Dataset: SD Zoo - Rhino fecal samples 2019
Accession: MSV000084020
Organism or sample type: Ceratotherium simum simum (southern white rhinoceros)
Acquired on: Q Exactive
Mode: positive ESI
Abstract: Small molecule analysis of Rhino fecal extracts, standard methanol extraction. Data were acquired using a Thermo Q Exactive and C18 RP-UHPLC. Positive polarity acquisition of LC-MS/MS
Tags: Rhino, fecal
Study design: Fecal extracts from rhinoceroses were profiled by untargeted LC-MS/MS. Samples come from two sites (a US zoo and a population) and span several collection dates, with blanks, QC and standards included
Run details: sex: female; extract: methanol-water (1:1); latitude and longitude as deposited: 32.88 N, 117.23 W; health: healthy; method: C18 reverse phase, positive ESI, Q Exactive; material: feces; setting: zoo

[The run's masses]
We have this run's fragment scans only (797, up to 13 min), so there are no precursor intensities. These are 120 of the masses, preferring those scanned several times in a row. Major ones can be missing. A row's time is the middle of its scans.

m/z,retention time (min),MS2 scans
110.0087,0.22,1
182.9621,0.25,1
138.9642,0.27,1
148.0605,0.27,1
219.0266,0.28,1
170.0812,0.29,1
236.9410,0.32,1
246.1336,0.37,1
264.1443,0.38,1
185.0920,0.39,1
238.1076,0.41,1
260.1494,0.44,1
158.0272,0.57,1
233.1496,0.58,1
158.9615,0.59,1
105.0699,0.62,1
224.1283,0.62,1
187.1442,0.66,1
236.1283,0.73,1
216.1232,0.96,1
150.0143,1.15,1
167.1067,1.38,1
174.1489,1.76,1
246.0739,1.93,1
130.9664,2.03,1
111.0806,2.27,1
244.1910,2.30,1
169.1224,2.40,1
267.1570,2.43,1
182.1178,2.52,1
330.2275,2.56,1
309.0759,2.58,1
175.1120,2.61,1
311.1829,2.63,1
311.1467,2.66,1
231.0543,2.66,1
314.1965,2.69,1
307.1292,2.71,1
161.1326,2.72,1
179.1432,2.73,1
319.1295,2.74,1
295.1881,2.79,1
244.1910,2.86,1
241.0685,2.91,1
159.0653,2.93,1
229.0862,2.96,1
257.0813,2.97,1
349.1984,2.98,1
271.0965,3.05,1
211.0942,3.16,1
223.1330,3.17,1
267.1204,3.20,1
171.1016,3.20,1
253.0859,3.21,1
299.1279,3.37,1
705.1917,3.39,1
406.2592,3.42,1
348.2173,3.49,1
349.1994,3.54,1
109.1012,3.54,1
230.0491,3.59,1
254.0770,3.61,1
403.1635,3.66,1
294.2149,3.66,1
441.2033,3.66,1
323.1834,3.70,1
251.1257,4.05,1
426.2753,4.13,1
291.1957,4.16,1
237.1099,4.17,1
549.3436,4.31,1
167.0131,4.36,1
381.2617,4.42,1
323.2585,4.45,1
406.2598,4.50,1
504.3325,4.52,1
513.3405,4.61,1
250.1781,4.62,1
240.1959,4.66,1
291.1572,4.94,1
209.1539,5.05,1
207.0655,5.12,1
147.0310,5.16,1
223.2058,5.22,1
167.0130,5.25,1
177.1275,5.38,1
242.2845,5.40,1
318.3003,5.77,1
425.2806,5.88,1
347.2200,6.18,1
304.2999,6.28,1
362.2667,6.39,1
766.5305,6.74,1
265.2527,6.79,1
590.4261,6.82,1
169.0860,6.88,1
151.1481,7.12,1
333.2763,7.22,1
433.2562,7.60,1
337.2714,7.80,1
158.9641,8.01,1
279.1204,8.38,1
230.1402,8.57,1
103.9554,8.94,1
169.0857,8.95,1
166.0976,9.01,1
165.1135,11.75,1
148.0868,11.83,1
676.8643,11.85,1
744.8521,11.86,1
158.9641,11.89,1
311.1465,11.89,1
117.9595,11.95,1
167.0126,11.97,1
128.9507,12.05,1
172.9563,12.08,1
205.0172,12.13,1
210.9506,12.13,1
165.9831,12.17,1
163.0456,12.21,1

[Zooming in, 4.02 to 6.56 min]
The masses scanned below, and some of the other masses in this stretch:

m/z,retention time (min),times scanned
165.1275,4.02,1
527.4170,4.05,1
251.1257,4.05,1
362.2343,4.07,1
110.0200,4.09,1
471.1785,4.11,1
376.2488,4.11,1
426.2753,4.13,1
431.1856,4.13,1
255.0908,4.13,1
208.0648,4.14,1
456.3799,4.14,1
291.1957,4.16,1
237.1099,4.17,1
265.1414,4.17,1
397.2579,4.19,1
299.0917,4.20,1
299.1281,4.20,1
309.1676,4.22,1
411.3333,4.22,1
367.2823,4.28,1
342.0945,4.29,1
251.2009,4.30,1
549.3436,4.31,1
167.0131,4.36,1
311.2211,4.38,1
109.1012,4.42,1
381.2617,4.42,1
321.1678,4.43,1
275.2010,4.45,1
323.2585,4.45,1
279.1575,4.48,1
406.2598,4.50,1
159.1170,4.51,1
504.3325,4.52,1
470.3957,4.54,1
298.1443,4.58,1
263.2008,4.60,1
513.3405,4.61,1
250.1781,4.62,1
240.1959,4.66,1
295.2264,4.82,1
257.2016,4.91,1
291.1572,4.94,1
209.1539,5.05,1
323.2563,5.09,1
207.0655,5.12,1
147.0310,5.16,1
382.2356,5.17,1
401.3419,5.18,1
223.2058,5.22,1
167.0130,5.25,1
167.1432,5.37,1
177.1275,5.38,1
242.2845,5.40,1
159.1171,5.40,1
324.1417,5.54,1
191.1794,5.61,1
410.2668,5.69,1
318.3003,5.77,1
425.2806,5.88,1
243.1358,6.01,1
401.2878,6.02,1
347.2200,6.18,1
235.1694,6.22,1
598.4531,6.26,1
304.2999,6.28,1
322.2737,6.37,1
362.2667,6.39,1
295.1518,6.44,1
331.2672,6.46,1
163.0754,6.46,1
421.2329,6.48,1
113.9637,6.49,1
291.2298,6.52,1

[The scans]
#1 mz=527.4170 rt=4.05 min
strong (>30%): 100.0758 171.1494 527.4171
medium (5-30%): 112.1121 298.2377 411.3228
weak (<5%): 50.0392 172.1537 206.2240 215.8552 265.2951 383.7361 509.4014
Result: Best ion formula, uncertain: C28H55N4O5+. Another ion of the same compound would help confirm this.
Annotated peaks:
100.0758 C5H10NO+
112.1121 C7H14N+
171.1494 C9H19N2O+
298.2377 C17H32NO3+
411.3228 C23H43N2O4+
527.4171 C28H55N4O5+ (precursor)

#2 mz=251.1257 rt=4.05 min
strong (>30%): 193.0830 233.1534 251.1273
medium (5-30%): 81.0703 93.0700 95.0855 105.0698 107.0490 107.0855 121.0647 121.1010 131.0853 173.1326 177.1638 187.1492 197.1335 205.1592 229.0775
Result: Best ion formula, uncertain: C12H20NaO4+.
Annotated peaks:
81.0703 C6H9+
93.0700 C7H9+
95.0855 C7H11+
105.0698 C8H9+
107.0490 C7H7O+
107.0855 C8H11+
121.0647 C8H9O+
121.1010 C9H13+
131.0853 C10H11+
193.0830 C9H14NaO3+
251.1273 C12H20NaO4+ (precursor)

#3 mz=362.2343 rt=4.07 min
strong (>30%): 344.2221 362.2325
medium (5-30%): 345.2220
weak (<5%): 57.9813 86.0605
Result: Best ion formula, uncertain: C21H32NO4+.
Annotated peaks:
86.0605 C4H8NO+
344.2221 C21H30NO3+
362.2325 C21H32NO4+ (precursor)

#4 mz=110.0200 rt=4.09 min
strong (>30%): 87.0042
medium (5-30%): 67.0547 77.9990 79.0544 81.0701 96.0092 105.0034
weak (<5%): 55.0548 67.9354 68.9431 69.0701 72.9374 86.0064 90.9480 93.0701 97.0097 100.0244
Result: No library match. No formula scored well.

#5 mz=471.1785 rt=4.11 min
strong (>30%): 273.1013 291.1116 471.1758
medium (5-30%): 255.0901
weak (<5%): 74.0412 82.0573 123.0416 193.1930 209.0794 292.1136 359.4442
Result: Composition C27H28NaO6+; not identified further. Another ion of the same compound would help confirm this.

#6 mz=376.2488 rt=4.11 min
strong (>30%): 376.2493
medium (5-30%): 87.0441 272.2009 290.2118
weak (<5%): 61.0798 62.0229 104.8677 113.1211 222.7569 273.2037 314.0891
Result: Best ion formula, uncertain: C22H34NO4+.
Annotated peaks:
62.0229 CH4NO2+
87.0441 C4H7O2+
272.2009 C18H26NO+
290.2118 C18H28NO2+
376.2493 C22H34NO4+ (precursor)

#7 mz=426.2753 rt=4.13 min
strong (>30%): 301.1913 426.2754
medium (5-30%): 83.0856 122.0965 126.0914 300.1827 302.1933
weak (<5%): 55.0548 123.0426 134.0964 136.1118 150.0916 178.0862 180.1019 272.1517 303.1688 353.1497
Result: Best ion formula, uncertain: C25H36N3O3+.
Annotated peaks:
55.0548 C4H7+
83.0856 C6H11+
122.0965 C8H12N+
126.0914 C7H12NO+
300.1827 C18H24N2O2+•
301.1913 C18H25N2O2+
426.2754 C25H36N3O3+ (precursor)

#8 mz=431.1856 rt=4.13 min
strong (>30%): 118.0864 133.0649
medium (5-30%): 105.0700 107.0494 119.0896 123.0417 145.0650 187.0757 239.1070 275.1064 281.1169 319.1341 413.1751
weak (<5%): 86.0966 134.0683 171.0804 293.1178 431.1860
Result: Composition C27H27O5+; not identified further. A better scan would help confirm this.
Annotated peaks:
105.0700 C8H9+
107.0494 C7H7O+
133.0649 C9H9O+
145.0650 C10H9O+
171.0804 C12H11O+
187.0757 C12H11O2+
239.1070 C16H15O2+
275.1064 C19H15O2+
281.1169 C18H17O3+
319.1341 C21H19O3+
413.1751 C27H25O4+
431.1860 C27H27O5+ (precursor)

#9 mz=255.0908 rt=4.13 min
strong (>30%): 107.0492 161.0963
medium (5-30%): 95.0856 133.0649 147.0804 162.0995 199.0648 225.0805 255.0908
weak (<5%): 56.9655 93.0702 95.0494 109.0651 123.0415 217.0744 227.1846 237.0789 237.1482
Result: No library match. No formula scored well. Small ions: 107.0492 C7H7O+, 95.0856 C7H11+.

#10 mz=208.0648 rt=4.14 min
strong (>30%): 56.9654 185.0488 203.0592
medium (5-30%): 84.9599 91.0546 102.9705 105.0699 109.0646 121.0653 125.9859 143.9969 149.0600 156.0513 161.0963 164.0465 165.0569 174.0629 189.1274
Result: Reads as calcium adduct ion (CaC9H14NO2+).

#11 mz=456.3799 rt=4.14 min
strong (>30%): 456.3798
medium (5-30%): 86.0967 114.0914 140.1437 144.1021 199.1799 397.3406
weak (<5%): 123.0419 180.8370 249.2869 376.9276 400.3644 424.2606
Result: Ion C25H50N3O4+, likely [M+H]+ of C25H49N3O4; structure open. A better scan would help confirm this.
Chance of each structure for C25H49N3O4 [M+H]+:
CC(=O)NCCCCNCCCCCNC(=O)CCCCCCCCCCCCC(=O)O (in silico) 0.15
none of these 0.85
Annotated peaks:
86.0967 C5H12N+
114.0914 C6H12NO+
123.0419 C5H5N3O+•
140.1437 C9H18N+
144.1021 C7H14NO2+
199.1799 C11H23N2O+
456.3798 C25H50N3O4+ (precursor)

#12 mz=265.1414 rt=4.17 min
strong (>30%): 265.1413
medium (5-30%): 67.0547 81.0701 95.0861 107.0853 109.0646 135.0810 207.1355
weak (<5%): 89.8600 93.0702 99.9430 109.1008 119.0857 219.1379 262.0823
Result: Best ion formula, uncertain: C13H22NaO4+. A better scan would help confirm this.
Chance of each structure for C13H22O4 [M+Na]+:
methyl 2-acetyloxy-1-butylcyclopentane-1-carboxylate, CCCCC1(C(=O)OC)CCCC1OC(C)=O 0.09
COC(=O)C1(CC(C)C)CCCC1OC(C)=O 0.03
none of these 0.88
Annotated peaks:
67.0547 C5H7+
81.0701 C6H9+
93.0702 C7H9+
95.0861 C7H11+
107.0853 C8H11+
109.0646 C7H9O+
109.1008 C8H13+
119.0857 C9H11+
135.0810 C9H11O+
207.1355 C11H20NaO2+
265.1413 C13H22NaO4+ (precursor)

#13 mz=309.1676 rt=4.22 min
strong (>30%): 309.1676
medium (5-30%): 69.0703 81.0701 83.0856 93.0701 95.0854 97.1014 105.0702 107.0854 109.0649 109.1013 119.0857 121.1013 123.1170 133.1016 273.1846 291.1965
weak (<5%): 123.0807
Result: Ion C15H26NaO5+, likely [M+Na]+ of C15H26O5; structure open.
Annotated peaks:
69.0703 C5H9+
81.0701 C6H9+
83.0856 C6H11+
93.0701 C7H9+
95.0854 C7H11+
97.1014 C7H13+
105.0702 C8H9+
107.0854 C8H11+
109.0649 C7H9O+
109.1013 C8H13+
119.0857 C9H11+
121.1013 C9H13+
123.0807 C8H11O+
123.1170 C9H15+
133.1016 C10H13+
309.1676 C15H26NaO5+ (precursor)

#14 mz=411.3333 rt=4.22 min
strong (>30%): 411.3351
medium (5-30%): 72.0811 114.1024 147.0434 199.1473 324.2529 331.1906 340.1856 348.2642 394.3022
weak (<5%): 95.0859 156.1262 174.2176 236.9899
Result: Composition C22H43N4O3+; not identified further. A better scan would help confirm this.
Annotated peaks:
72.0811 C4H10N+
95.0859 C7H11+
114.1024 C5H12N3+
147.0434 C9H7O2+
324.2529 C19H34NO3+
348.2642 C20H34N3O2+
411.3351 C22H43N4O3+ (precursor)

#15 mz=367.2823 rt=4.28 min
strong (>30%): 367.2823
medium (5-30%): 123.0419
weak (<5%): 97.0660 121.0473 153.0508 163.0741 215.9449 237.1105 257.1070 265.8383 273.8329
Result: Best ion formula, uncertain: C20H40NaO4+. A better scan would help confirm this.

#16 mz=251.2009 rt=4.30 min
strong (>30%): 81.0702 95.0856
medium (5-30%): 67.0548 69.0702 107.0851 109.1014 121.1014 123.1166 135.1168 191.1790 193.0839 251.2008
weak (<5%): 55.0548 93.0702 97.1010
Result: Ion C16H27O2+, likely [M+H]+ of C16H26O2; structure open.
Annotated peaks:
55.0548 C4H7+
67.0548 C5H7+
69.0702 C5H9+
81.0702 C6H9+
93.0702 C7H9+
95.0856 C7H11+
107.0851 C8H11+
109.1014 C8H13+
121.1014 C9H13+
123.1166 C9H15+
135.1168 C10H15+
191.1790 C14H23+
251.2008 C16H27O2+ (precursor)

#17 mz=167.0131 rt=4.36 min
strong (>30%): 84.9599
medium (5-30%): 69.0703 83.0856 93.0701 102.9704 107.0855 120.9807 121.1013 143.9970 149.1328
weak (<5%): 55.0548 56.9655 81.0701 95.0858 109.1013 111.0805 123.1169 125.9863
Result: Reads as calcium adduct ion (CaC5H7N2O2+).

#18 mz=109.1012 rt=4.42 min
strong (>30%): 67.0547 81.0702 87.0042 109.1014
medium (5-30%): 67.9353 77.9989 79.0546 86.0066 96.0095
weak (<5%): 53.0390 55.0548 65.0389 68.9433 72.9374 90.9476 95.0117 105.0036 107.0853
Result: Composition C8H13+; not identified further.

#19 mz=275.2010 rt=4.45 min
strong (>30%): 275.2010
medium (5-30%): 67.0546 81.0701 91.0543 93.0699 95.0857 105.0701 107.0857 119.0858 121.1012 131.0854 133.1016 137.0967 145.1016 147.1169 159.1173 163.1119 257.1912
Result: C18H28O3, seen as [M+H-H2O]+: FA 18:4;O.
Annotated peaks:
67.0546 C5H7+
81.0701 C6H9+
91.0543 C7H7+
93.0699 C7H9+
95.0857 C7H11+
105.0701 C8H9+
107.0857 C8H11+
119.0858 C9H11+
121.1012 C9H13+
131.0854 C10H11+
133.1016 C10H13+
137.0967 C9H13O+
145.1016 C11H13+
147.1169 C11H15+
159.1173 C12H15+
163.1119 C11H15O+
257.1912 C18H25O+
275.2010 C18H27O2+ (precursor)

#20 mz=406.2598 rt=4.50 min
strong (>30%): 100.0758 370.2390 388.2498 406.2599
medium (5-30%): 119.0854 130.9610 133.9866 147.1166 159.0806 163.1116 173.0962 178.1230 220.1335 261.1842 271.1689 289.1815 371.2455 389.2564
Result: Composition C23H36NO5+; not identified further.
Annotated peaks:
100.0758 C5H10NO+
119.0854 C9H11+
147.1166 C11H15+
159.0806 C11H11O+
163.1116 C11H15O+
173.0962 C12H13O+
178.1230 C11H16NO+
220.1335 C13H18NO2+
261.1842 C17H25O2+
271.1689 C18H23O2+
370.2390 C23H32NO3+
371.2455 C23H33NO3+•
388.2498 C23H34NO4+
389.2564 C23H35NO4+•
406.2599 C23H36NO5+ (precursor)

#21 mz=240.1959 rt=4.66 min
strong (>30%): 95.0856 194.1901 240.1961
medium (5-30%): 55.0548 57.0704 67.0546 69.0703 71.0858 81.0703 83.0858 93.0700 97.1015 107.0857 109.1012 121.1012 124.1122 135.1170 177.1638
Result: Composition C14H26NO2+; not identified further.
Chance of each structure:
14-amino-14-oxotetradecanoic acid, NC(=O)CCCCCCCCCCCCC(=O)O as [M+H-H2O]+ (in silico) 0.11
azacyclopentadecane-2,15-dione, O=C1CCCCCCCCCCCCC(=O)N1 as [M+H]+ 0.09
13-cyanotridecanoic acid, N#CCCCCCCCCCCCCC(=O)O as [M+H]+ 0.05
none of these 0.75
Annotated peaks:
55.0548 C4H7+
57.0704 C4H9+
67.0546 C5H7+
69.0703 C5H9+
71.0858 C5H11+
81.0703 C6H9+
83.0858 C6H11+
93.0700 C7H9+
95.0856 C7H11+
97.1015 C7H13+
107.0857 C8H11+
109.1012 C8H13+
121.1012 C9H13+
124.1122 C8H14N+
135.1170 C10H15+
177.1638 C13H21+
194.1901 C13H24N+
240.1961 C14H26NO2+ (precursor)

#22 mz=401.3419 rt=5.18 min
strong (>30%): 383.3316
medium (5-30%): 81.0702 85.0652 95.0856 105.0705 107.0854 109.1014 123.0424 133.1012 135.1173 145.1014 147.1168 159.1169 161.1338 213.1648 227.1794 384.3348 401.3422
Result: Composition C27H45O2+; not identified further.
Chance of each structure:
C=C1CCC(O)CC1=CC=C1CCCC2(C)C1CCC2C(C)CCCC(C)CO as [M+H]+ 0.07
27alpha-Hydroxy-8-dehydrocholesterol, CC(CO)CCCC(C)C1CCC2C3=C(CCC21C)C1(C)CCC(O)CC1=CC3 as [M+H]+ 0.06
CC(CO)CCCC(C)C1(C)CCC2=C1CCC1C2CC=C2CC(O)CCC21C as [M+H]+ 0.04
5beta-cholestane-3alpha,7alpha,12alpha,26-tetrol, CC(CO)CCCC(C)C1CCC2C3C(O)CC4CC(O)CCC4(C)C3CC(O)C12C as [M+H-2H2O]+ 0.04
Calcidiol, C=C1CCC(O)CC1=CC=C1CCCC2(C)C1CCC2C(C)CCCC(C)(C)O as [M+H]+ 0.03
none of these 0.76
Annotated peaks:
81.0702 C6H9+
85.0652 C5H9O+
95.0856 C7H11+
105.0705 C8H9+
107.0854 C8H11+
109.1014 C8H13+
133.1012 C10H13+
135.1173 C10H15+
145.1014 C11H13+
147.1168 C11H15+
159.1169 C12H15+
213.1648 C16H21+
227.1794 C17H23+
383.3316 C27H43O+
401.3422 C27H45O2+ (precursor)

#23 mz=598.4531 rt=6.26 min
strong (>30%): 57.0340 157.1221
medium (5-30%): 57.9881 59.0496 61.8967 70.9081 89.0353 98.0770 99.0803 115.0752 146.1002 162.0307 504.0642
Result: Ion C30H64NO10+, likely [M+NH4]+ of C30H60O10; structure open.
Chance of each structure for C30H60O10 [M+NH4]+:
C=CCOCC(C)OCC(C)OCC(C)OCC(C)OCC(C)OCC(C)OCC(C)OCC(C)OCC(C)O (in silico) 0.18
C=CCOC(C)COC(C)COC(C)COC(C)COC(C)COC(C)COC(C)COC(C)COC(C)CO (in silico) 0.05
none of these 0.77
Annotated peaks:
57.0340 C3H5O+
59.0496 C3H7O+
99.0803 C6H11O+
115.0752 C6H11O2+
157.1221 C9H17O2+

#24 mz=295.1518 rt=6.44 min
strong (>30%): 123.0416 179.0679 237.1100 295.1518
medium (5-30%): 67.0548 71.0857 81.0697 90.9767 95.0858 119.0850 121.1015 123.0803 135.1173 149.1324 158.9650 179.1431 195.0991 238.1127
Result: Ion C14H24NaO5+, likely [M+Na]+ of C14H24O5; structure open.
Chance of each structure for C14H24O5 [M+Na]+:
CC(CC1COC(C)(C)O1)C1OC(C)(C)OC1C=O 0.09
CC=CC1OC(C)(C)OC1C(O)C1COC(C)(C)O1 0.05
none of these 0.86
Annotated peaks:
67.0548 C5H7+
71.0857 C5H11+
81.0697 C6H9+
95.0858 C7H11+
119.0850 C9H11+
121.1015 C9H13+
123.0416 C5H8NaO2+
123.0803 C8H11O+
135.1173 C10H15+
149.1324 C11H17+
179.0679 C8H12NaO3+
179.1431 C12H19O+
195.0991 C9H16NaO3+
237.1100 C11H18NaO4+
295.1518 C14H24NaO5+ (precursor)

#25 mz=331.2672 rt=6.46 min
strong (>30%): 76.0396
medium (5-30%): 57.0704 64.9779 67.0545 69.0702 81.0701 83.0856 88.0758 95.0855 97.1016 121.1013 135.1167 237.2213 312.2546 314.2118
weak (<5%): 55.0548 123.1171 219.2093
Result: A weak lead: FA 16:0;O amide of glycine, C18H35NO4, [M+H]+. The selected precursor is its M+1 isotope peak.

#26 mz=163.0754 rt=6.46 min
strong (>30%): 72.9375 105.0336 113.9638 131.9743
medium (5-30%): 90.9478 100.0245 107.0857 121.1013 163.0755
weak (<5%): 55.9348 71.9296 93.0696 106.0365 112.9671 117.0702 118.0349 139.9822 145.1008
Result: Composition C10H11O2+; not identified further. Some main peaks are unassigned, so the spectrum may be mixed.

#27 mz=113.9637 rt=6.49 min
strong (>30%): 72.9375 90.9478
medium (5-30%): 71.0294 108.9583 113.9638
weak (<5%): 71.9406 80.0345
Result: Reads as iron adduct ion (FeC2H4NO+).

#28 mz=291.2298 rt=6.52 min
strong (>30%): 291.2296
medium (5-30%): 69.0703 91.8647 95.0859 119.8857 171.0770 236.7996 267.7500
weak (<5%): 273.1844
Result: Composition C17H32NaO2+; not identified further. Another ion of the same compound would help confirm this.

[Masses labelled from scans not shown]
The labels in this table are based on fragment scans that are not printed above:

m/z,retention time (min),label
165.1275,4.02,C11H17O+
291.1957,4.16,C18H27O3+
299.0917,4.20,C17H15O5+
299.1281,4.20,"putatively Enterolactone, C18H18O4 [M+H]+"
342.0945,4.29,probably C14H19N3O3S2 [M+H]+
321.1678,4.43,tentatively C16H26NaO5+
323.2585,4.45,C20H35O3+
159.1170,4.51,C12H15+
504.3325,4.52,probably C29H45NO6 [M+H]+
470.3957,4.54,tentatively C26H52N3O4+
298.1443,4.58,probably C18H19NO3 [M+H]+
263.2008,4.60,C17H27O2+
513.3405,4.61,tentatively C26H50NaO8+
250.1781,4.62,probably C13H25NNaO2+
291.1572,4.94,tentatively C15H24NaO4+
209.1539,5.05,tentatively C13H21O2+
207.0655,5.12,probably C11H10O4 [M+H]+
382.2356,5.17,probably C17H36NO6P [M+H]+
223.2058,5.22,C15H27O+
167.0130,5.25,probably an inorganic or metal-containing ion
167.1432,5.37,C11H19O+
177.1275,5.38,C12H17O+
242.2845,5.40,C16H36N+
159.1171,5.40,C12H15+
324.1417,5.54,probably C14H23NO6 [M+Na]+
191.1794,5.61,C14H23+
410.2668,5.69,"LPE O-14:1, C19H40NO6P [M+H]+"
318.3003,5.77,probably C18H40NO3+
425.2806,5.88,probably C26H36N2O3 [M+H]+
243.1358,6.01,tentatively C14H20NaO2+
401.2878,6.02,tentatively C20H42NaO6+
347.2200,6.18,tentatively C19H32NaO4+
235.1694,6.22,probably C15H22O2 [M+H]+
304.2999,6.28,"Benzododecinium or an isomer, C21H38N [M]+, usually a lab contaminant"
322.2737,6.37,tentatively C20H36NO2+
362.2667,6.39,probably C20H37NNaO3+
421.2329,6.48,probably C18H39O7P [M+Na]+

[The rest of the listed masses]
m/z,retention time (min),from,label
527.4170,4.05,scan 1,tentatively C28H55N4O5+
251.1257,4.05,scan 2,tentatively C12H20NaO4+
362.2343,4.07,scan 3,tentatively C21H32NO4+
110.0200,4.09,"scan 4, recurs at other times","unlabelled (perhaps background, or a peak's tail)"
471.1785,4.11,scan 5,probably C27H28NaO6+
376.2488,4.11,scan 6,tentatively C22H34NO4+
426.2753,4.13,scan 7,tentatively C25H36N3O3+
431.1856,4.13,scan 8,probably C27H27O5+
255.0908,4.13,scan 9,unlabelled
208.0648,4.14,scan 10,probably a calcium adduct ion
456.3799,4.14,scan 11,probably C25H49N3O4 [M+H]+
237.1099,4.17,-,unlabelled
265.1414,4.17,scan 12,tentatively C13H22NaO4+
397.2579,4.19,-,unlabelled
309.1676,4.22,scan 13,probably C15H26O5 [M+Na]+
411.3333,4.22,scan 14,probably C22H43N4O3+
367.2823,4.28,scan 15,tentatively C20H40NaO4+
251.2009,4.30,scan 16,probably C16H26O2 [M+H]+
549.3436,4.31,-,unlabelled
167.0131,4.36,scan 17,probably a calcium adduct ion
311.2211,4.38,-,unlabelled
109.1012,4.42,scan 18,probably C8H13+
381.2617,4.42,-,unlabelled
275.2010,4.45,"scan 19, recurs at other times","putatively FA 18:4;O, C18H28O3 [M+H-H2O]+ (perhaps background, or a peak's tail)"
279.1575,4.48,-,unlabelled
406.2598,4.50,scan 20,C23H36NO5+
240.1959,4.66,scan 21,C14H26NO2+
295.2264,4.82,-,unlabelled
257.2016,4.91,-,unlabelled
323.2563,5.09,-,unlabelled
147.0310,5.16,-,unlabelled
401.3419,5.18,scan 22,C27H45O2+
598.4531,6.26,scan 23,probably C30H60O10 [M+NH4]+
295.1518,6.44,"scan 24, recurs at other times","probably C14H24O5 [M+Na]+ (perhaps background, or a peak's tail)"
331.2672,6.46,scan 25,perhaps an isotope peak of C18H36NO4+
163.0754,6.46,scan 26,probably C10H11O2+ (the spectrum may be mixed)
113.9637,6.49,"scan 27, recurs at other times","probably an iron adduct ion (perhaps background, or a peak's tail)"
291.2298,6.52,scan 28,probably C17H32NaO2+